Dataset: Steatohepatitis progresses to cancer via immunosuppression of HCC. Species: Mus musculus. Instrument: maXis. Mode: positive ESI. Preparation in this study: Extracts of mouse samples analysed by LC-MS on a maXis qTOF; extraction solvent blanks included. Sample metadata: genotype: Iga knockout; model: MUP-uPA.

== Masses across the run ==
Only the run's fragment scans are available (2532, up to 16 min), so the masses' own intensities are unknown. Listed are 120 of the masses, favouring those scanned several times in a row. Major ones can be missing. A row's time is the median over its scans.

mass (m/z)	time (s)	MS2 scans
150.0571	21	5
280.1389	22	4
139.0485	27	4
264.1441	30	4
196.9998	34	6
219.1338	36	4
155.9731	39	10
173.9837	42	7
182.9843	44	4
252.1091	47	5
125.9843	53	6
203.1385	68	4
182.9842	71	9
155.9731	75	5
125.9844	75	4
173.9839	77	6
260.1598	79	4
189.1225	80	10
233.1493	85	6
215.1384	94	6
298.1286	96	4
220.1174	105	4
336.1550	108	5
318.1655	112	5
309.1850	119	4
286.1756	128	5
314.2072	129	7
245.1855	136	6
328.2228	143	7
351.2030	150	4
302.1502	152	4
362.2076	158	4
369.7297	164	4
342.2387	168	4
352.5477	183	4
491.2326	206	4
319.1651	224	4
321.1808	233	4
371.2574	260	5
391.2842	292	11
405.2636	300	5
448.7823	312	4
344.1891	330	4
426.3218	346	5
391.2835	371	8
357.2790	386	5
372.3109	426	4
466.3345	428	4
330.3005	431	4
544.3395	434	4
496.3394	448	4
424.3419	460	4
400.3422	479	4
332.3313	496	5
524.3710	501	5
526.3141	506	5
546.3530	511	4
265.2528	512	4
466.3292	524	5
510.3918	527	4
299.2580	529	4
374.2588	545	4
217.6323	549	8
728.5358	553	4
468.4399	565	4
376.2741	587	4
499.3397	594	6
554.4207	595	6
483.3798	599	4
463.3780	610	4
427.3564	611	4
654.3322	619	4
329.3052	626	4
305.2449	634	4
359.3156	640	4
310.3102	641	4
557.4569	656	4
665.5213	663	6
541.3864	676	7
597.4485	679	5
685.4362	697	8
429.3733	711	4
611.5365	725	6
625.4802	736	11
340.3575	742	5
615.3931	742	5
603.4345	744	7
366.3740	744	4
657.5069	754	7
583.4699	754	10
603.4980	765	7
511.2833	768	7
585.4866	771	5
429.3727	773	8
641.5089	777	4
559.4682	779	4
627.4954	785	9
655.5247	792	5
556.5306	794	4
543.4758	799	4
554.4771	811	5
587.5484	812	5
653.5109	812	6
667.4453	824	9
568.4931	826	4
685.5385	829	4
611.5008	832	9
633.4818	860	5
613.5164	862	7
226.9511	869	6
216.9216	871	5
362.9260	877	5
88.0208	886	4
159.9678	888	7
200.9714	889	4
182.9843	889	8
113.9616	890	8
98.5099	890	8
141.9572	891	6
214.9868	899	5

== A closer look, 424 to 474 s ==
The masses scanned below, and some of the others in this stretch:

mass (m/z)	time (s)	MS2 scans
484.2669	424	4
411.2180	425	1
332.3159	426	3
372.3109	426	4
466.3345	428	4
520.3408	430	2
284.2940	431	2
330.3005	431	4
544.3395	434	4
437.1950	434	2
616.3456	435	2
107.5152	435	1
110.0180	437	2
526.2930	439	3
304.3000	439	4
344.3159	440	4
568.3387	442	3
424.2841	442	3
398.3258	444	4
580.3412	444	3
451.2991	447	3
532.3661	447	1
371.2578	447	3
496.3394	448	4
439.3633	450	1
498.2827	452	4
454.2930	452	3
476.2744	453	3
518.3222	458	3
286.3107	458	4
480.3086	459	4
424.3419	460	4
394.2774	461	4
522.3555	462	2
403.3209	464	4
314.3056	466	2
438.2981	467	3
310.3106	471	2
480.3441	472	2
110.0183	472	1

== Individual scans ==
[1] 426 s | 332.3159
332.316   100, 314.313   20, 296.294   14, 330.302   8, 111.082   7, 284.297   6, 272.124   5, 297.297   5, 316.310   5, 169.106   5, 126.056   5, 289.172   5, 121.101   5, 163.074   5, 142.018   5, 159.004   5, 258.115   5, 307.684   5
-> Composition C19H42NO3+; not identified further. This scan alone may not settle the call.

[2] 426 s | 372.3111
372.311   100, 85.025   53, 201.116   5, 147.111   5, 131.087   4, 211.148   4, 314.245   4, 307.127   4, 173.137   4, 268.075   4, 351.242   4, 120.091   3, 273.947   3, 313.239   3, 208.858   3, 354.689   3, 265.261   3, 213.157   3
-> Composition C21H42NO4+; not identified further.

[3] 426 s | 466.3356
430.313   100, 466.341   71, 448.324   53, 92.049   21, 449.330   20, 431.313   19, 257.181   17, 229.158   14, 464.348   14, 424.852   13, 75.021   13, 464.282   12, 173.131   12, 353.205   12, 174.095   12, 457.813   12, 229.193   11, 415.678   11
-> Mass differences fit H2O to 448.324, 2 H2O to 430.313. Low-mass fragments fit 92.049 C6H6N+. Ranked ion formulas (unconfirmed): C27H48NO3S+, score 0.44.

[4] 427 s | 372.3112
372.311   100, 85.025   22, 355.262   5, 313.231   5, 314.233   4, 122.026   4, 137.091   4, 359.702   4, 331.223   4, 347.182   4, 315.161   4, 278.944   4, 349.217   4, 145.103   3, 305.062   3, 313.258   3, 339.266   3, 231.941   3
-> Ion formula probably C21H42NO4+.

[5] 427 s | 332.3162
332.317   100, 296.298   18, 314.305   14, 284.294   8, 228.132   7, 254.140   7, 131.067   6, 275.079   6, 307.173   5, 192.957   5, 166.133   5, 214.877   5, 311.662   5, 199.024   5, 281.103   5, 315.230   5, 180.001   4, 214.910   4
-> Ion formula probably C19H42NO3+.

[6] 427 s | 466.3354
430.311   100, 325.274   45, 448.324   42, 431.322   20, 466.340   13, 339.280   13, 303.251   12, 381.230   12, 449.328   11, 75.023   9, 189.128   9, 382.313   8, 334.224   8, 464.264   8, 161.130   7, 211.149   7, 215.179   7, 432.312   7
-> Ion formula probably C27H48NO3S+. (p = 0.61). Class: Steroids and steroid derivatives.
Structure candidates for C27H47NO3S [M+H]+, most likely first: CSCCNC(=O)CCC(C)C1CCC2C3CCC4CC(O)CCC4(C)C3CC(O)C12C, p=0.20; CSCCNC(=O)CCC(C)C1CCC2C3C(O)CC4CC(O)CCC4(C)C3CCC12C, p=0.16; something else, p=0.64
Peaks: 466.340 C27H48NO3S+ (precursor); 448.324 C27H46NO2S+; 431.322 C27H45NOS+•; 430.311 C27H44NOS+; 325.274 C20H37O3+; 215.179 C16H23+; 189.128 C13H17O+

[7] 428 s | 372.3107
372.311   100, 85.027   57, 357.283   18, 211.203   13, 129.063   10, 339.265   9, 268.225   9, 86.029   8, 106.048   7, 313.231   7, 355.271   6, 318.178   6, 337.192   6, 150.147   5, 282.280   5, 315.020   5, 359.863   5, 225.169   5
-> Composition C21H42NO4+; not identified further.

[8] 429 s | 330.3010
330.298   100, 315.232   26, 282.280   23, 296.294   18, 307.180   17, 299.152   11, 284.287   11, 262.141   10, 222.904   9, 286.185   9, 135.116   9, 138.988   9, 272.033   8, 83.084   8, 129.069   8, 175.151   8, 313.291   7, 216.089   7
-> Composition C19H40NO3+; not identified further. This scan alone may not settle the call.

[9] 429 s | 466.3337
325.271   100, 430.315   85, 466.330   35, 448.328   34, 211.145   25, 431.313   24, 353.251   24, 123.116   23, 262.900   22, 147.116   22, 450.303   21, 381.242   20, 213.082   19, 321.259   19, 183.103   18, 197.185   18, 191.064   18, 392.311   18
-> Ion formula probably C27H48NO3S+. This scan alone may not settle the call.

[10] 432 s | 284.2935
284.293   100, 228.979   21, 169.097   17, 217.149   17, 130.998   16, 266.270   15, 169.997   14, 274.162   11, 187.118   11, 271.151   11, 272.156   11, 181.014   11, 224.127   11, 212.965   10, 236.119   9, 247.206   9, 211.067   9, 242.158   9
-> Ion formula probably C18H38NO+. This scan alone may not settle the call. Some main peaks are unassigned, so the spectrum may be mixed.

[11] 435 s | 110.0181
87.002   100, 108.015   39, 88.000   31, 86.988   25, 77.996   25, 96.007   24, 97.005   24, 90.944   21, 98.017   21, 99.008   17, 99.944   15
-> Likely inorganic or metal-containing ion. (p = 0.81)

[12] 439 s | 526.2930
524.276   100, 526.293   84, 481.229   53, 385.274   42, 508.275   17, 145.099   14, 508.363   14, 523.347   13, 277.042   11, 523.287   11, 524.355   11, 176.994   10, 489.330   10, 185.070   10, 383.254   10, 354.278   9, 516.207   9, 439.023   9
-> lysophosphatidylethanolamine; LPE 22:6; C27H44NO7P; [M+H]+. Double-bond position and branching are not determined.
Peaks: 526.293 C27H45NO7P+ (precursor); 385.274 C25H37O3+; 383.254 C18H40O6P+; 176.994 C5H6O5P+

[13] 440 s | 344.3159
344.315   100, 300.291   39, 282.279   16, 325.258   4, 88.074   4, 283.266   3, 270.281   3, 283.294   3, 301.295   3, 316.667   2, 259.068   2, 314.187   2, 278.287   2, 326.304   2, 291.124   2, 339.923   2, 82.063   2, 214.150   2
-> Composition C20H42NO3+; not identified further. (p = 0.98).
Peaks: 344.315 C20H42NO3+ (precursor); 326.304 C20H40NO2+; 300.291 C18H38NO2+; 282.279 C18H36NO+

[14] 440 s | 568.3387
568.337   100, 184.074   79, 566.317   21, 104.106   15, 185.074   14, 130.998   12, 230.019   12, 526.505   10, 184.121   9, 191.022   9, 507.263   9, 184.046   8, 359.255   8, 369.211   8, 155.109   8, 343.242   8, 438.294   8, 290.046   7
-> Level 3: LPC 22:6 | C30H50NO7P | [M+H]+.
Peaks: 568.337 C30H51NO7P+ (precursor); 359.255 C23H35O3+; 191.022 C9H5NO4+•; 184.074 C5H15NO4P+; 104.106 C5H14NO+

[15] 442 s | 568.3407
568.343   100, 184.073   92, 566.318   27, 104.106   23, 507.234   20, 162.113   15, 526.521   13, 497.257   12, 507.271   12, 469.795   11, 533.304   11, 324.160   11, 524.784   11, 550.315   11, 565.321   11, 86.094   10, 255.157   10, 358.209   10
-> lysophosphatidylcholine; LPC 22:6; C30H50NO7P; [M+H]+.
Peaks: 568.343 C30H51NO7P+ (precursor); 533.304 C30H46O6P+; 507.271 C27H42NO6P+•; 184.073 C5H15NO4P+; 162.113 C7H16NO3+; 104.106 C5H14NO+

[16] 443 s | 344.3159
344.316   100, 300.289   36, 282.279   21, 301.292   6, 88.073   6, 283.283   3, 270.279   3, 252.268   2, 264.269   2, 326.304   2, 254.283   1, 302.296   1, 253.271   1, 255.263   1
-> Likely formula C20H41NO3 ([M+H]+, ion C20H42NO3+). (p = 0.74).
Structure candidates for C20H41NO3 [M+H]+, most likely first: 4-(hydroxymethyl)-2-methyl-6-tetradecyl-1,3-oxazinan-5-ol, CCCCCCCCCCCCCCC1OC(C)NC(CO)C1O, p=0.10; something else, p=0.90
Peaks: 344.316 C20H42NO3+ (precursor); 326.304 C20H40NO2+; 300.289 C18H38NO2+; 282.279 C18H36NO+; 270.279 C17H36NO+; 264.269 C18H34N+; 252.268 C17H34N+

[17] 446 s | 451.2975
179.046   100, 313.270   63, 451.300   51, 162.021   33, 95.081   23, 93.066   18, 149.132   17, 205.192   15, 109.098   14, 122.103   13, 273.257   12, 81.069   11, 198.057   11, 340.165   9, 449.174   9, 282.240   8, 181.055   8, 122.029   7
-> Ion formula probably C25H43N2O3S+. This scan alone may not settle the call. (p = 0.80).
Structure candidates for C25H42N2O3S [M+H]+, most likely first: S-[(2E,6E,10E)-geranylgeranyl]-cysteinylglycine, CC(C)=CCCC(C)=CCCC(C)=CCCC(C)=CCSCC(N)C(=O)NCC(=O)O, p=0.27; something else, p=0.73
Peaks: 451.300 C25H43N2O3S+ (precursor); 273.257 C20H33+; 205.192 C10H25N2O2+; 198.057 C9H12NO2S+; 179.046 C8H7N2O3+; 162.021 C5H8NO3S+; 149.132 C11H17+; 93.066 C2H9N2O2+; 81.069 C6H9+

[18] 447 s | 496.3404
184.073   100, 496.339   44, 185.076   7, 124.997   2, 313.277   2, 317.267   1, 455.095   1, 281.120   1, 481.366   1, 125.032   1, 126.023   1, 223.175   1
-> Composition C24H51NO7P+; not identified further. (p = 0.99). Class: Glycerophospholipids.
Peaks: 496.339 C24H51NO7P+ (precursor); 184.073 C5H15NO4P+

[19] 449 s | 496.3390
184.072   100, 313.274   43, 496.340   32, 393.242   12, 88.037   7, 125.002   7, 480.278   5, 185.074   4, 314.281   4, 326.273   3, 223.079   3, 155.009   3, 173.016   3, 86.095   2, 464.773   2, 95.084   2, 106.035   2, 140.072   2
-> Composition C24H51NO7P+; not identified further. (p = 1.00). Class: Glycerophospholipids.
Peaks: 496.340 C24H51NO7P+ (precursor); 313.274 C19H37O3+; 184.072 C5H15NO4P+

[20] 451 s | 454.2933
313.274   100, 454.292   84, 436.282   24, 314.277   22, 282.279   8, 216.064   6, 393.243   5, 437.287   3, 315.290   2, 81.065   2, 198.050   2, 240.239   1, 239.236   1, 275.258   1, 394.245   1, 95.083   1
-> [M+H]+ of LPE 16:0, C21H44NO7P (rule-based lipid annotation).
Peaks: 454.292 C21H45NO7P+ (precursor); 436.282 C21H43NO6P+; 313.274 C19H37O3+; 282.279 C18H36NO+

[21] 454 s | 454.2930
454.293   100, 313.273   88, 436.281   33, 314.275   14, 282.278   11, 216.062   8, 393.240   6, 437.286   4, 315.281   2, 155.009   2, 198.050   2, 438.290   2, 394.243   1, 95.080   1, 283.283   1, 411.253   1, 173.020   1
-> LPE 16:0, C21H44NO7P, [M+H]+; lysophosphatidylethanolamine by its class-specific fragments.
Peaks: 454.293 C21H45NO7P+ (precursor); 436.281 C21H43NO6P+; 393.240 C19H38O6P+; 313.273 C19H37O3+; 282.278 C18H36NO+; 216.062 C5H15NO6P+

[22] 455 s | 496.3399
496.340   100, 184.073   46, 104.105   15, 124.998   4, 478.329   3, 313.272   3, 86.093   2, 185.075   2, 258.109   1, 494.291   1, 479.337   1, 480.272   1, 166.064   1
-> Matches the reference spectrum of LPC 16:0: C24H50NO7P, ion [M+H]+.
Peaks: 496.340 C24H51NO7P+ (precursor); 478.329 C24H49NO6P+; 313.272 C19H37O3+; 258.109 C8H21NO6P+; 184.073 C5H15NO4P+; 166.064 C5H13NO3P+

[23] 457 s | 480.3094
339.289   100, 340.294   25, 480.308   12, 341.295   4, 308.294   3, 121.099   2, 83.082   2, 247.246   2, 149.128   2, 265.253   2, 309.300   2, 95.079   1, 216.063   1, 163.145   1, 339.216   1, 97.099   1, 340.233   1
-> Level 3: LPE 18:1 | C23H46NO7P | [M+H]+.
Peaks: 480.308 C23H47NO7P+ (precursor); 339.289 C21H39O3+

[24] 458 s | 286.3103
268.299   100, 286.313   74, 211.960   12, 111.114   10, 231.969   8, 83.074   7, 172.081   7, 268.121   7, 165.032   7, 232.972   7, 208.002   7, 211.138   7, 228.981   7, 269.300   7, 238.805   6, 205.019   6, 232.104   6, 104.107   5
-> Mass differences fit H2O to 268.299. Ranked ion formulas (unconfirmed): C18H40NO+, score 0.69. If right, neutral C18H39NO, [M+H]+. Under C18H40NO+: assigned ions: 268.299 C18H38N+, 104.107 C5H14NO+.

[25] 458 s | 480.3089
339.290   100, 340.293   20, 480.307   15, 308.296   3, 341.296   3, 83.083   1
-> lysophosphatidylethanolamine; LPE 18:1; C23H46NO7P; [M+H]+. Double-bond position and branching are not determined.
Peaks: 480.307 C23H47NO7P+ (precursor); 339.290 C21H39O3+

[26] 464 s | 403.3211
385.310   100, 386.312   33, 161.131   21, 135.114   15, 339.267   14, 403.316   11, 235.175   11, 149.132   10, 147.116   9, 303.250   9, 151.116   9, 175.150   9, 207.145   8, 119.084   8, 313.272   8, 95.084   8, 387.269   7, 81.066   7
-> Composition C26H43O3+; not identified further. (p = 0.99).
Peaks: 403.316 C26H43O3+ (precursor); 385.310 C26H41O2+; 339.267 C24H35O+; 313.272 C19H37O3+; 161.131 C12H17+; 149.132 C11H17+; 147.116 C11H15+; 119.084 C9H11+

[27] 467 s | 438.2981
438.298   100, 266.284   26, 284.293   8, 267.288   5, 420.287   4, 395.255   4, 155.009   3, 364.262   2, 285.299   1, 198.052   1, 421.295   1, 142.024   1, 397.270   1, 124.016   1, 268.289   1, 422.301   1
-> Tentative: LPE O-16:1 (C21H44NO6P, [M+H]+). Compound class: ether lysophosphatidylethanolamine.
Peaks: 438.298 C21H45NO6P+ (precursor); 420.287 C21H43NO5P+; 364.262 C18H39NO4P+; 284.293 C18H38NO+; 266.284 C18H36N+; 198.052 C5H13NO5P+; 124.016 C2H7NO3P+

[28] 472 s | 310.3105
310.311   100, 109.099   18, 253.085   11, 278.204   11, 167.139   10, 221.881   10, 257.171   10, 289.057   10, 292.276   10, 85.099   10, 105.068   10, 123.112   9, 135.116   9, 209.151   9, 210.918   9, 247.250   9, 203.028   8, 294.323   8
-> Ion formula probably C20H40NO+. This scan alone may not settle the call.

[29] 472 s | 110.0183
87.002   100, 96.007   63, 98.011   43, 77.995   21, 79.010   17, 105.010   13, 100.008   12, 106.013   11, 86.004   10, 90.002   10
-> Likely inorganic or metal-containing ion. (p = 0.81)

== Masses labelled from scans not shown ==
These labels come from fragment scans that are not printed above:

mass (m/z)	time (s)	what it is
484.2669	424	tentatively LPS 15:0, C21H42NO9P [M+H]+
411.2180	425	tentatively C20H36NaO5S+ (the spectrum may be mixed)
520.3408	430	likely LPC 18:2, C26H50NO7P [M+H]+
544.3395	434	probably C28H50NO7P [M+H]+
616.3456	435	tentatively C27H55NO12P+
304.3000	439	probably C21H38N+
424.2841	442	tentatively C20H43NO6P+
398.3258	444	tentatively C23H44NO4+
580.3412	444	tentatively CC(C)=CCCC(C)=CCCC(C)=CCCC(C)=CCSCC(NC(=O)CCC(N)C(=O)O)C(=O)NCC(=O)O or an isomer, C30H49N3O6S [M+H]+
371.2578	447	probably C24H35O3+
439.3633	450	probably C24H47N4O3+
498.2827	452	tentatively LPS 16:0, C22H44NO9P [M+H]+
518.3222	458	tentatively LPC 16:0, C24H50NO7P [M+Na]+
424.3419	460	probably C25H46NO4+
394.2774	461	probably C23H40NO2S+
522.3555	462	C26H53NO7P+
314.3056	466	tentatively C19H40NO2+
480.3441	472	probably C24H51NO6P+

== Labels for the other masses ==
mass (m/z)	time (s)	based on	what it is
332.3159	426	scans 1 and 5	probably C19H42NO3+
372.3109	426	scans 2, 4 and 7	probably C21H42NO4+
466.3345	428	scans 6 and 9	tentatively C27H48NO3S+
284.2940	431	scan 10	tentatively C18H38NO+ (the spectrum may be mixed)
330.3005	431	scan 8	probably C19H40NO3+
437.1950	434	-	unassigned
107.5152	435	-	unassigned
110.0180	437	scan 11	probably an inorganic or metal-containing ion
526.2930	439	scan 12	LPE 22:6, C27H44NO7P [M+H]+
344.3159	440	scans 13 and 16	probably C20H41NO3 [M+H]+
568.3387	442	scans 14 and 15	LPC 22:6, C30H50NO7P [M+H]+
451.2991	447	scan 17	tentatively C25H43N2O3S+
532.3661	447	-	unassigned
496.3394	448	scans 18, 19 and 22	putatively LPC 16:0, C24H50NO7P [M+H]+
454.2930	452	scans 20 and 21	LPE 16:0, C21H44NO7P [M+H]+
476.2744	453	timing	probably [M+Na]+ of the molecule that gives 454.2930 (LPE 16:0)
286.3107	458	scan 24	unassigned
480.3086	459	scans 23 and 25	LPE 18:1, C23H46NO7P [M+H]+
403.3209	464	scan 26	C26H43O3+
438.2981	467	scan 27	tentatively LPE O-16:1 or an isomer, C21H44NO6P [M+H]+
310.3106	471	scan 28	tentatively C20H40NO+
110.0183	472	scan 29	probably an inorganic or metal-containing ion

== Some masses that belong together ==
- At 452 s, 2 masses probably come from one molecule, LPE 16:0 (C21H44NO7P): 454.2930 [M+H]+ and 476.2744 [M+Na]+.